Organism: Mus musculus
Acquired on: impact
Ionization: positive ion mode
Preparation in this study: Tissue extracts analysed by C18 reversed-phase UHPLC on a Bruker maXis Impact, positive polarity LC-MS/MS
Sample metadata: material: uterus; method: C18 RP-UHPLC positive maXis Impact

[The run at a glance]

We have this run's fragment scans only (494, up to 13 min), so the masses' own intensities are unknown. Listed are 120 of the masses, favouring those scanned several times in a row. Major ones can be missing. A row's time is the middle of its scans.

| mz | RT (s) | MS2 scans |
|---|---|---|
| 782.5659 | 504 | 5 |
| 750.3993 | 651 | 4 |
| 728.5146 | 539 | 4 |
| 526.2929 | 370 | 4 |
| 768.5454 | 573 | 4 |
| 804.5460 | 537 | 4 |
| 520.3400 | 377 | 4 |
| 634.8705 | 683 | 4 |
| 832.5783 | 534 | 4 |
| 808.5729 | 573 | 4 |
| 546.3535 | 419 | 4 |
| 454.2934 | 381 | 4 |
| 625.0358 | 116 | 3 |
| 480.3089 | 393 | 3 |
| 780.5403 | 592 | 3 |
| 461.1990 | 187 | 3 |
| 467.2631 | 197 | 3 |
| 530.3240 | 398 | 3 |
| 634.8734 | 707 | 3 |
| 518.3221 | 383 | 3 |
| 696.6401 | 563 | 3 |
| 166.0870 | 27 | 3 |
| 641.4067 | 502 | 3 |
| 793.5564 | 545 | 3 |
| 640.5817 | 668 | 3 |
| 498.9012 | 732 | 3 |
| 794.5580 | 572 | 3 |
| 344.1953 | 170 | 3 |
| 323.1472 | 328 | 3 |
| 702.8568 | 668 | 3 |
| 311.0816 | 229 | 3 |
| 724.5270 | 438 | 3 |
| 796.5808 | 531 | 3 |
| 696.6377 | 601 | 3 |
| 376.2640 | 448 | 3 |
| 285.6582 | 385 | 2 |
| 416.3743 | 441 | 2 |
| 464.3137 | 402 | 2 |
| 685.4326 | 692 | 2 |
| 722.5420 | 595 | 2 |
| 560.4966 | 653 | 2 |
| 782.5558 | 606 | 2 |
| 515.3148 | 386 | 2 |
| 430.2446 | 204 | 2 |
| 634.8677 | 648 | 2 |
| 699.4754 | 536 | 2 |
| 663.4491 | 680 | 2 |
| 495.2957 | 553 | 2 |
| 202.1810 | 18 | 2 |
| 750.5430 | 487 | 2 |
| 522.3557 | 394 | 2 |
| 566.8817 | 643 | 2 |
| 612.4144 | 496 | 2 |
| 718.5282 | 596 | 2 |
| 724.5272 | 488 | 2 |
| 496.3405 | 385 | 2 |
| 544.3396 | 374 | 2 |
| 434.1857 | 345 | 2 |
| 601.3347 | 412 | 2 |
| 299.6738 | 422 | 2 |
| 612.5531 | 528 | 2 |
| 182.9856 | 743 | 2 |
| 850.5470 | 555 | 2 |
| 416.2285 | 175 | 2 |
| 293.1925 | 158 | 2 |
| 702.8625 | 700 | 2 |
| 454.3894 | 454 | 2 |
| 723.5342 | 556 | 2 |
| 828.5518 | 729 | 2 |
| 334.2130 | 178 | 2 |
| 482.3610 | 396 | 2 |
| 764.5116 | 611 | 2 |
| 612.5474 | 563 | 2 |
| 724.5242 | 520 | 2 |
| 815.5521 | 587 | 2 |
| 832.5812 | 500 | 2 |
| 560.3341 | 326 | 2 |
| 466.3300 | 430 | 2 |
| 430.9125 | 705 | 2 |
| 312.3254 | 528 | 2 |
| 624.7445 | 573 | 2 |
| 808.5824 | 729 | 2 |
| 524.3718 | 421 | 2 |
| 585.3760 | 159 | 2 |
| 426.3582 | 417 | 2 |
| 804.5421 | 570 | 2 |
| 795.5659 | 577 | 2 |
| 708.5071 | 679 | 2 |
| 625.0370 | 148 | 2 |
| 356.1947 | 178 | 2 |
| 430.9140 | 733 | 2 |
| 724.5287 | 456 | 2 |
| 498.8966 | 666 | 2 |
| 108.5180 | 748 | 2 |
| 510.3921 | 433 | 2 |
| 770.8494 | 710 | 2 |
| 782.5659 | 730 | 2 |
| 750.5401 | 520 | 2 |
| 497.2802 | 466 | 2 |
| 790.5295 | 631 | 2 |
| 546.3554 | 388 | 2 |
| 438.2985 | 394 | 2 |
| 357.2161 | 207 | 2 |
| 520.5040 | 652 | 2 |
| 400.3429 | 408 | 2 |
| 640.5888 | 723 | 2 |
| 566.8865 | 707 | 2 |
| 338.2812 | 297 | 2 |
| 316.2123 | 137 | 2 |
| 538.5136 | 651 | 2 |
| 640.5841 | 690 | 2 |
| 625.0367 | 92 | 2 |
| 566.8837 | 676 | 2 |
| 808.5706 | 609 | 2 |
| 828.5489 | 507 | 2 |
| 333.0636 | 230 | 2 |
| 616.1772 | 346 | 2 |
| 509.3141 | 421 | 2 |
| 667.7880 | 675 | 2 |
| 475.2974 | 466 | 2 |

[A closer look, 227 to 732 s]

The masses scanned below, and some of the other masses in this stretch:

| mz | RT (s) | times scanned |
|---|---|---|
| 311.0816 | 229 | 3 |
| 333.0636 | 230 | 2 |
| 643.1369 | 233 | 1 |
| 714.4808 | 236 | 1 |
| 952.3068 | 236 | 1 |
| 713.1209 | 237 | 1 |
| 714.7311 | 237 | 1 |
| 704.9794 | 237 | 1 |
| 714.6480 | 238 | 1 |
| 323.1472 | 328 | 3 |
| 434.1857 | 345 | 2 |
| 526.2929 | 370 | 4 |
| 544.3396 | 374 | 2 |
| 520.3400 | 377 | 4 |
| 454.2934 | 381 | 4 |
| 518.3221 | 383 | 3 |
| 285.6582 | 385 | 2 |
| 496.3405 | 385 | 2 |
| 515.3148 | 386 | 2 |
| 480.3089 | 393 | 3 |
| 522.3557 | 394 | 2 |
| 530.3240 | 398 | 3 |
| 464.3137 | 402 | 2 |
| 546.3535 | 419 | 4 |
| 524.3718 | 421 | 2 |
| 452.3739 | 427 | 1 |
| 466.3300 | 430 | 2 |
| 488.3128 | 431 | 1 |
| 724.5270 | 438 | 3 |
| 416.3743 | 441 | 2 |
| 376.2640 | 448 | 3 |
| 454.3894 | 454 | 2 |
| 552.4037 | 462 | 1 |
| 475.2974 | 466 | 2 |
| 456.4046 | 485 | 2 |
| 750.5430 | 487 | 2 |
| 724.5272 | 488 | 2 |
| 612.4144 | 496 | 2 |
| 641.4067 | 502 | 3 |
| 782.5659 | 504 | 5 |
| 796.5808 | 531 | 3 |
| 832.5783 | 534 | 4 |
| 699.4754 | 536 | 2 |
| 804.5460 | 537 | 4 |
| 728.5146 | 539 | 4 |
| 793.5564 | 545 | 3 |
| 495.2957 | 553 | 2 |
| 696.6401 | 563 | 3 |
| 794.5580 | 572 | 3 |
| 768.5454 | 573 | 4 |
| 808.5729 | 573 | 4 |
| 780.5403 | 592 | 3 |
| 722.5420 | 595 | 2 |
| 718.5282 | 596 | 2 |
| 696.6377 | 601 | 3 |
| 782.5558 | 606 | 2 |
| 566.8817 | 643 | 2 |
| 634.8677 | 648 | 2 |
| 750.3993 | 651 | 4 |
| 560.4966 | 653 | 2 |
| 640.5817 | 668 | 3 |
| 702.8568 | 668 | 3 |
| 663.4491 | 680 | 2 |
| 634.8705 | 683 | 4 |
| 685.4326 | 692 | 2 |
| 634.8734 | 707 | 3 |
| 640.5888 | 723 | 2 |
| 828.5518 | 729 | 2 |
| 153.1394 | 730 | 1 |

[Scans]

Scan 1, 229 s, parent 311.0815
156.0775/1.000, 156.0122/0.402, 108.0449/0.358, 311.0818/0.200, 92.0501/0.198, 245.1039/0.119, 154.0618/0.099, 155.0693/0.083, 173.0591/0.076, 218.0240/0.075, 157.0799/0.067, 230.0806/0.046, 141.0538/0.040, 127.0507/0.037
[M+H]+ of C12H14N4O4S, probably Sulfadimethoxine, COc1cc(NS(=O)(=O)c2ccc(N)cc2)nc(OC)n1. Likely class: Benzene and substituted derivatives.
Annotated peaks: 92.0501: C6H6N+ (piece *c1ccc(N)cc1); 108.0449: C6H6NO+; 154.0618: C6H8N3O2+ (piece *Nc1cc(OC)nc(OC)n1); 156.0122: C6H6NO2S+ (piece *S(=O)(=O)c1ccc(N)cc1); 156.0775: C6H10N3O2+ (piece *Nc1cc(OC)nc(OC)n1); 218.0240: C6H8N3O4S+ (piece *S(=O)(=O)Nc1cc(OC)nc(OC)n1); 245.1039: C12H13N4O2+; 311.0818: C12H15N4O4S+ precursor
Candidates for C12H14N4O4S [M+H]+, with the chance of each: Sulfadimethoxine, COc1cc(NS(=O)(=O)c2ccc(N)cc2)nc(OC)n1, p=79%; sulphamoprine, COc1cc(OC)nc(NS(=O)(=O)c2ccc(N)cc2)n1, p=9%; Sulfadoxine, COc1ncnc(NS(=O)(=O)c2ccc(N)cc2)c1OC, p=5%; not listed, p=7%

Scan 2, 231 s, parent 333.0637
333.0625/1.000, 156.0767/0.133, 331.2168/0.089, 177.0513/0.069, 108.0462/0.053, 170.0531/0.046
Appears at about the same time as scan 1, and together they fit one molecule, C12H14N4O4S, as [M+H]+ there and [M+Na]+ here. [M+Na]+ of C12H14N4O4S; a weak lead is Sulfadimethoxine, COc1cc(NS(=O)(=O)c2ccc(N)cc2)nc(OC)n1 or something close to it. Likely class: Benzene and substituted derivatives.
Annotated peaks: 156.0767: C6H10N3O2+; 177.0513: C6H8N3NaO2+•; 333.0625: C12H14N4NaO4S+ precursor
Candidates for C12H14N4O4S [M+Na]+, with the chance of each: Sulfadimethoxine, COc1cc(NS(=O)(=O)c2ccc(N)cc2)nc(OC)n1, p=46%; Sulfadoxine, COc1ncnc(NS(=O)(=O)c2ccc(N)cc2)c1OC, p=33%; sulphamoprine, COc1cc(OC)nc(NS(=O)(=O)c2ccc(N)cc2)n1, p=9%; not listed, p=12%

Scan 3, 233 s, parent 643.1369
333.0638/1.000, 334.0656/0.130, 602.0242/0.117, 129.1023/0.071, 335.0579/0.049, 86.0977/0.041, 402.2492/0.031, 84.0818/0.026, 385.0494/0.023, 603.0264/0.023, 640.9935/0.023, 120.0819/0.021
Elutes with scan 1, and the two masses fit one molecule, C12H14N4O4S, as [M+H]+ there and [2M+Na]+ here. The ion is then C24H28N8NaO8S2+.
Annotated peaks: 86.0977: C5H12N+; 129.1023: C6H13N2O+

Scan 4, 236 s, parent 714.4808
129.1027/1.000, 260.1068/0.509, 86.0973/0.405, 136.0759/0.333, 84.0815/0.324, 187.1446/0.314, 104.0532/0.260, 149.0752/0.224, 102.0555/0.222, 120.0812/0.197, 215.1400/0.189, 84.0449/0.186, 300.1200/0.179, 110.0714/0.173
Low-mass fragments fit 120.0812 C8H10N+, 110.0714 C5H8N3+, 102.0555 C4H8NO2+, 86.0973 C5H12N+, 84.0815 C5H10N+, 84.0449 C4H6NO+. Possible markers: 120.0812 (phenylalanine immonium), 110.0714 (histidine immonium), 86.0973 (leucine or isoleucine immonium). No confident formula. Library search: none.

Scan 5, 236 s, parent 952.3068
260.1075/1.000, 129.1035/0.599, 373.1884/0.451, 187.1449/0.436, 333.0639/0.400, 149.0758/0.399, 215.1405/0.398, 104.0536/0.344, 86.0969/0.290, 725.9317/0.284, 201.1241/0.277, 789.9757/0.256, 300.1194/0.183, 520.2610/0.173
Low-mass fragments fit 129.1035 C6H13N2O+, 86.0969 C5H12N+. Possible markers: 86.0969 (leucine or isoleucine immonium). No confident formula. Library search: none.

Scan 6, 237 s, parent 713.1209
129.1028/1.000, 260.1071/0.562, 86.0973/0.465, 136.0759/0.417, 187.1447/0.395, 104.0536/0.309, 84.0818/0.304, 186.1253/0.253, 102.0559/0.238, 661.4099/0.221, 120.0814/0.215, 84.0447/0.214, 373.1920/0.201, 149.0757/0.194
Low-mass fragments fit 129.1028 C6H13N2O+, 120.0814 C8H10N+, 102.0559 C4H8NO2+, 86.0973 C5H12N+, 84.0818 C5H10N+, 84.0447 C4H6NO+. Possible markers: 120.0814 (phenylalanine immonium), 86.0973 (leucine or isoleucine immonium), 84.0818 (lysine or pipecolate immonium). No confident formula. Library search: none.

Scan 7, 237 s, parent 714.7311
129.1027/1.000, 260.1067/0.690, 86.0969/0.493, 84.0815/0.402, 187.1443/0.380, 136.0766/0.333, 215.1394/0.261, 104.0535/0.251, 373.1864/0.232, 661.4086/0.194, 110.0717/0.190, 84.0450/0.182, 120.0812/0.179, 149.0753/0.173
Low-mass fragments fit 136.0766 C8H10NO+, 120.0812 C8H10N+, 110.0717 C5H8N3+, 86.0969 C5H12N+, 84.0815 C5H10N+, 84.0450 C4H6NO+. Possible markers: 136.0766 (tyrosine immonium), 120.0812 (phenylalanine immonium), 110.0717 (histidine immonium). No confident formula. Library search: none.

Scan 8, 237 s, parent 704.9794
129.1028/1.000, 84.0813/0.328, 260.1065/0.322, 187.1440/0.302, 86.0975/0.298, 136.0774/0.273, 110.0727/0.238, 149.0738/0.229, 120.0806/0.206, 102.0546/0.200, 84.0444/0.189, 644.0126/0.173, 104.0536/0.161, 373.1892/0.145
Low-mass fragments fit 129.1028 C6H13N2O+, 120.0806 C8H10N+, 102.0546 C4H8NO2+, 86.0975 C5H12N+, 84.0813 C5H10N+, 84.0444 C4H6NO+. Possible markers: 120.0806 (phenylalanine immonium), 86.0975 (leucine or isoleucine immonium), 84.0813 (lysine or pipecolate immonium). No confident formula. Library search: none.

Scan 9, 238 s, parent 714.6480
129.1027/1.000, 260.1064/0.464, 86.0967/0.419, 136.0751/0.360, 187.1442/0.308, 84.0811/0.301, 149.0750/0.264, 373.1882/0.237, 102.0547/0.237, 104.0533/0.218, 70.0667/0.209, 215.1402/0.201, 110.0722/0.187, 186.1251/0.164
Low-mass fragments fit 102.0547 C4H8NO2+, 86.0967 C5H12N+, 84.0811 C5H10N+. Possible markers: 86.0967 (leucine or isoleucine immonium), 84.0811 (lysine or pipecolate immonium). No confident formula. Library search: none.

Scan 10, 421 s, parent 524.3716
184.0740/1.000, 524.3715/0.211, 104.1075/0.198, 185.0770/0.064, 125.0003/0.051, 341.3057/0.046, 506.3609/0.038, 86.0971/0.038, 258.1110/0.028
LPC 18:0, C26H54NO7P, [M+H]+; lysophosphatidylcholine by its class-specific fragments. The spectrum gives chain length, not branching or attachment site.
Annotated peaks: 104.1075: C5H14NO+; 125.0003: C2H6O4P+; 341.3057: C21H41O3+; 524.3715: C26H55NO7P+ precursor

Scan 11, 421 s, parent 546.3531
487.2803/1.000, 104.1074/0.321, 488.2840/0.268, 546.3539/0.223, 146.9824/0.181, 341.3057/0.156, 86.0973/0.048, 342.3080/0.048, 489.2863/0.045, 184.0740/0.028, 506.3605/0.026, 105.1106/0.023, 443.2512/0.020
Elutes with scan 10, and together they fit one molecule, C26H54NO7P, as [M+H]+ there and [M+Na]+ here. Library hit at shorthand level: LPC 18:0 | C26H54NO7P | [M+Na]+. Belongs to lysophosphatidylcholine.
Annotated peaks: 86.0973: C5H12N+; 104.1074: C5H14NO+; 146.9824: C2H5NaO4P+; 341.3057: C21H41O3+; 487.2803: C23H45NaO7P+; 546.3539: C26H54NNaO7P+ precursor

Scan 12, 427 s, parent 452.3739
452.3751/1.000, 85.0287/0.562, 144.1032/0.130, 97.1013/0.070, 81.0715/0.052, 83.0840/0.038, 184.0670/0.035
Ion formula C27H50NO4+; adduct and structure open. Likely class: Fatty Acyls.
Annotated peaks: 85.0287: C4H5O2+; 97.1013: C7H13+; 144.1032: C7H14NO2+; 452.3751: C27H50NO4+ precursor

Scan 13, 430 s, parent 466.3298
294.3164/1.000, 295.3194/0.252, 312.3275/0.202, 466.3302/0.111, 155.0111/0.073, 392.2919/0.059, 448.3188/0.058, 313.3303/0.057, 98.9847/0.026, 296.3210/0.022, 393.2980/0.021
C23H49NO6P+; most likely C23H48NO6P as [M+H]+. No structure assigned. Likely class: Glycerophospholipids.
Annotated peaks: 155.0111: C3H8O5P+; 294.3164: C20H40N+; 312.3275: C20H42NO+; 448.3188: C23H47NO5P+; 466.3302: C23H49NO6P+ precursor
Candidates for C23H48NO6P [M+H]+, with the chance of each: CCCCCCCCC=CCCCCCCCCNCCOP(=O)(O)OCC(O)CO (in silico), p=9%; not listed, p=91%

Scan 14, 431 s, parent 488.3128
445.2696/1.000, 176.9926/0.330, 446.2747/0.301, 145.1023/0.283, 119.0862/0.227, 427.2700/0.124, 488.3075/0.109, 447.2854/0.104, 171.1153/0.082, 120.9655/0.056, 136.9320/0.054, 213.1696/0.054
Elutes with scan 13, and the two masses fit one molecule, C23H48NO6P, as [M+H]+ there and [M+Na]+ here. A weak lead: LPE O-18:1, C23H48NO6P, [M+Na]+. This scan alone may not settle the call.
Annotated peaks: 119.0862: C9H11+; 145.1023: C11H13+; 176.9926: C3H7NaO5P+; 445.2696: C21H43NaO6P+; 447.2854: C21H45NaO6P+

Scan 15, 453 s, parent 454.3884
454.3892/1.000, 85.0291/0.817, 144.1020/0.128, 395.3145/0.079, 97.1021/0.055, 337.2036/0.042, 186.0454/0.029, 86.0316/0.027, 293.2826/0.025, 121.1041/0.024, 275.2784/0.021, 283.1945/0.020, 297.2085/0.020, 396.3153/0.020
CAR 20:1, C27H51NO4, [M+H]+; acylcarnitine by its class-specific fragments.
Annotated peaks: 85.0291: C4H5O2+; 97.1021: C7H13+; 144.1020: C7H14NO2+; 454.3892: C27H52NO4+ precursor

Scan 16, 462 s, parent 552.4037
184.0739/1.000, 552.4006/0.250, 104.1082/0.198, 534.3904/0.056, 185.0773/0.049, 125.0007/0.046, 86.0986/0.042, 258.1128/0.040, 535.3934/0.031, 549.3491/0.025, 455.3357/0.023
Lipid: LPC 20:0 (C28H58NO7P, [M+H]+).
Annotated peaks: 104.1082: C5H14NO+; 125.0007: C2H6O4P+; 552.4006: C28H59NO7P+ precursor

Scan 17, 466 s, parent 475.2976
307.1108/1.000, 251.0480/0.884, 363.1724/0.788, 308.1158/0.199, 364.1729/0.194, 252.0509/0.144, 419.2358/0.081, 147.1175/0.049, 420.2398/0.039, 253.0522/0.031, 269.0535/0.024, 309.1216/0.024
C28H44O4P+; most likely C28H43O4P as [M+H]+. No structure assigned. Likely class: Organic phosphoric acids and derivatives.
Annotated peaks: 147.1175: C11H15+; 251.0480: C12H12O4P+; 307.1108: C16H20O4P+; 363.1724: C20H28O4P+; 419.2358: C24H36O4P+

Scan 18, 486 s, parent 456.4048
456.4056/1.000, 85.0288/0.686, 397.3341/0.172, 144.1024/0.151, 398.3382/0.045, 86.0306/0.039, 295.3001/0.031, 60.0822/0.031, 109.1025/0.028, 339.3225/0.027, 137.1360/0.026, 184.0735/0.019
CAR 20:0, C27H53NO4, [M+H]+; acylcarnitine by its class-specific fragments.
Annotated peaks: 85.0288: C4H5O2+; 109.1025: C8H13+; 144.1024: C7H14NO2+; 295.3001: C20H39O+; 397.3341: C24H45O4+; 456.4056: C27H54NO4+ precursor

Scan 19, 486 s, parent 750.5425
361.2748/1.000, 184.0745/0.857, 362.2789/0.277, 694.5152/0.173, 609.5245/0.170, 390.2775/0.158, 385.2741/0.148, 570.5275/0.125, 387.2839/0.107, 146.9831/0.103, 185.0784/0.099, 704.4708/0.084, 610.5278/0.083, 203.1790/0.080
Ion formula C43H77NO7P+; adduct and structure open. Likely class: Glycerophospholipids.
Annotated peaks: 361.2748: C23H37O3+; 390.2775: C20H41NO4P+; 570.5275: C38H68NO2+

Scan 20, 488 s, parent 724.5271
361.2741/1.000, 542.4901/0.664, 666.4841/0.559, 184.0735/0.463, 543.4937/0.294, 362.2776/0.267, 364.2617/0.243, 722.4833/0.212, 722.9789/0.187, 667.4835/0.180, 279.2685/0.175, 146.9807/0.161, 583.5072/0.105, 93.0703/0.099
Ion formula C41H75NO7P+; adduct and structure open. Likely class: Glycerophospholipids.
Annotated peaks: 93.0703: C7H9+; 279.2685: C19H35O+; 361.2741: C23H37O3+; 364.2617: C18H39NO4P+

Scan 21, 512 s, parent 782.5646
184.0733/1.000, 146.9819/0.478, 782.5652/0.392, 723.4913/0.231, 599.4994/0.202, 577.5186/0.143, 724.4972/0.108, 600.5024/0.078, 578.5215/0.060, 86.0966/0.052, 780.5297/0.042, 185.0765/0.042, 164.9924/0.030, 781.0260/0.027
Ion formula C42H82NNaO8P+; adduct and structure open. Likely class: Glycerophospholipids.
Annotated peaks: 86.0966: C5H12N+; 146.9819: C2H5NaO4P+; 782.5652: C42H82NNaO8P+ precursor

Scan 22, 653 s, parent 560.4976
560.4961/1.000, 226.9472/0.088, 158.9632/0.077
Likely inorganic or metal-containing ion. This scan alone may not settle the call.

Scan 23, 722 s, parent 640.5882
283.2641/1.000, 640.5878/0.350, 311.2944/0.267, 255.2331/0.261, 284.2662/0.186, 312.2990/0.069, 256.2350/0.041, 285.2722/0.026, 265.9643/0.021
Ion formula probably C39H78NO5+.
Annotated peaks: 255.2331: C16H31O2+; 283.2641: C18H35O2+; 311.2944: C20H39O2+; 640.5878: C39H78NO5+ precursor

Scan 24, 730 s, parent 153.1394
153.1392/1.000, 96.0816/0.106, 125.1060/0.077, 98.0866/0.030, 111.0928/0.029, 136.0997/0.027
Ion formula C9H17N2+; adduct and structure open. Likely class: Azepanes.
Annotated peaks: 96.0816: C6H10N+; 111.0928: C6H11N2+; 153.1392: C9H17N2+ precursor

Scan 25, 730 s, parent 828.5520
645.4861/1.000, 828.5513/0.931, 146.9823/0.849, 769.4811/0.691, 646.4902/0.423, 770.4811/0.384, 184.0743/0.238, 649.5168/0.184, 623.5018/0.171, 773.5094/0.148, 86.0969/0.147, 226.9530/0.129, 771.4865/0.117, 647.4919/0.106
Ion formula C46H80NNaO8P+; adduct and structure open. Likely class: Glycerophospholipids.
Annotated peaks: 86.0969: C5H12N+; 146.9823: C2H5NaO4P+; 769.4811: C43H71NaO8P+; 773.5094: C43H75NaO8P+; 828.5513: C46H80NNaO8P+ precursor

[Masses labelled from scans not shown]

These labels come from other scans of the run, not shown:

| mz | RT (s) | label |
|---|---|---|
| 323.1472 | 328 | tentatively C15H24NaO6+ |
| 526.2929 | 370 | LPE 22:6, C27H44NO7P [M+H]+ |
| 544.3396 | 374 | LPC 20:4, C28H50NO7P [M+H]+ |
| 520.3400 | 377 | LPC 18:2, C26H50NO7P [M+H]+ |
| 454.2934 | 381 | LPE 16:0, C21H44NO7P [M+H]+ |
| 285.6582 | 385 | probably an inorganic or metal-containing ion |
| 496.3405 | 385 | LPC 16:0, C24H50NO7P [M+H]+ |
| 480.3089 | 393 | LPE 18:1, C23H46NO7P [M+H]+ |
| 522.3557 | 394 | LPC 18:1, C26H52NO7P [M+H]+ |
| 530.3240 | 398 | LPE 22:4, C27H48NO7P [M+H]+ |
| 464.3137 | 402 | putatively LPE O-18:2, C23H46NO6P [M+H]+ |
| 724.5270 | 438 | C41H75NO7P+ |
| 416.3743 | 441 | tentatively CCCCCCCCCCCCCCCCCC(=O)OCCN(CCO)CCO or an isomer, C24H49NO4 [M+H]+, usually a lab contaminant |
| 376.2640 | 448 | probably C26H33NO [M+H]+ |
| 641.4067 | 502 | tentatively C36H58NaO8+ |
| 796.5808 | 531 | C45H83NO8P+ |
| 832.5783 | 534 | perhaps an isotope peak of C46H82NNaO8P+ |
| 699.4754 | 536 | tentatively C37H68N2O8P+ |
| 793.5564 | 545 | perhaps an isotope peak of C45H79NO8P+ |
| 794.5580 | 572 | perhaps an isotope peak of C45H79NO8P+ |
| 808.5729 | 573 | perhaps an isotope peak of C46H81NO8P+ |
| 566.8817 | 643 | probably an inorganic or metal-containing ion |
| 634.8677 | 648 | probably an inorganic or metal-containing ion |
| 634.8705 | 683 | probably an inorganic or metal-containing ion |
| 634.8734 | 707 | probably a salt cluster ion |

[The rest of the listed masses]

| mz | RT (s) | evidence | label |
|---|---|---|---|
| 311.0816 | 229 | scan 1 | likely Sulfadimethoxine, C12H14N4O4S [M+H]+, often an added standard |
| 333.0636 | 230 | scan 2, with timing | probably [M+Na]+ of the molecule that gives 311.0816 (likely Sulfadimethoxine), often an added standard |
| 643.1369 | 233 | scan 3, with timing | probably [2M+Na]+ of the molecule that gives 311.0816 (likely Sulfadimethoxine), often an added standard |
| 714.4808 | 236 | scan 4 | not assigned |
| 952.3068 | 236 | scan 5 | not assigned |
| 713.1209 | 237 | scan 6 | not assigned |
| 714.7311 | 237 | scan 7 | not assigned |
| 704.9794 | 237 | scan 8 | not assigned |
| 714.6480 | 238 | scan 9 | not assigned |
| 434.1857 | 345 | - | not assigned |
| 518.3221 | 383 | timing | probably [M+Na]+ of the molecule that gives 496.3405 (LPC 16:0) |
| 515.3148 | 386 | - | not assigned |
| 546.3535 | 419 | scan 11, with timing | probably [M+Na]+ of the molecule that gives 524.3718 (LPC 18:0) |
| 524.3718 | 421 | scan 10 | LPC 18:0, C26H54NO7P [M+H]+ |
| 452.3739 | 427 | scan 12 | C27H50NO4+ |
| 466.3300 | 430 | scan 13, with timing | probably [M+H]+ of the molecule that gives 488.3128 (tentatively LPE O-18:1) |
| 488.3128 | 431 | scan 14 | tentatively LPE O-18:1, C23H48NO6P [M+Na]+ |
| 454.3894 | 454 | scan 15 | CAR 20:1, C27H51NO4 [M+H]+ |
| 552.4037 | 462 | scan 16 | LPC 20:0, C28H58NO7P [M+H]+ |
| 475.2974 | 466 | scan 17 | probably C28H43O4P [M+H]+ |
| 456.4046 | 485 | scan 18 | CAR 20:0, C27H53NO4 [M+H]+ |
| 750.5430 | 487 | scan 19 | C43H77NO7P+ |
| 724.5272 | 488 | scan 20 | C41H75NO7P+ |
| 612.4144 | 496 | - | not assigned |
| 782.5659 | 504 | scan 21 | C42H82NNaO8P+ |
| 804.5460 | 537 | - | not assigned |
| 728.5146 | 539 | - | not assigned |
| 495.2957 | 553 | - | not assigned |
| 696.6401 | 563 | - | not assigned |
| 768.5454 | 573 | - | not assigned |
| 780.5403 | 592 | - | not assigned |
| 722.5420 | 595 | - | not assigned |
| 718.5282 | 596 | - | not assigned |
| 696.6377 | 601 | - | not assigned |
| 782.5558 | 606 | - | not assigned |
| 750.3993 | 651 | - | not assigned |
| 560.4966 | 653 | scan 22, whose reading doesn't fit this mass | not assigned |
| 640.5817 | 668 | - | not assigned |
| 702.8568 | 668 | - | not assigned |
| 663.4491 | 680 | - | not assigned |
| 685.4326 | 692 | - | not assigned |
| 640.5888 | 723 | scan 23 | tentatively C39H78NO5+ |
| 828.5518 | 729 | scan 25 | C46H80NNaO8P+ |
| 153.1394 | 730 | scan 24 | C9H17N2+ |

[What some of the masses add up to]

- At 229 s, 3 masses probably come from one molecule, likely Sulfadimethoxine (C12H14N4O4S), often an added standard: 311.0816 [M+H]+, 333.0636 [M+Na]+ and 643.1369 [2M+Na]+.
- At 385 s, 2 masses probably come from one molecule, LPC 16:0 (C24H50NO7P): 496.3405 [M+H]+ and 518.3221 [M+Na]+.
- At 421 s, 2 masses probably come from one molecule, LPC 18:0 (C26H54NO7P): 524.3718 [M+H]+ and 546.3535 [M+Na]+.
- At 431 s, 2 masses probably come from one molecule, tentatively LPE O-18:1 (C23H48NO6P): 488.3128 [M+Na]+ and 466.3300 [M+H]+.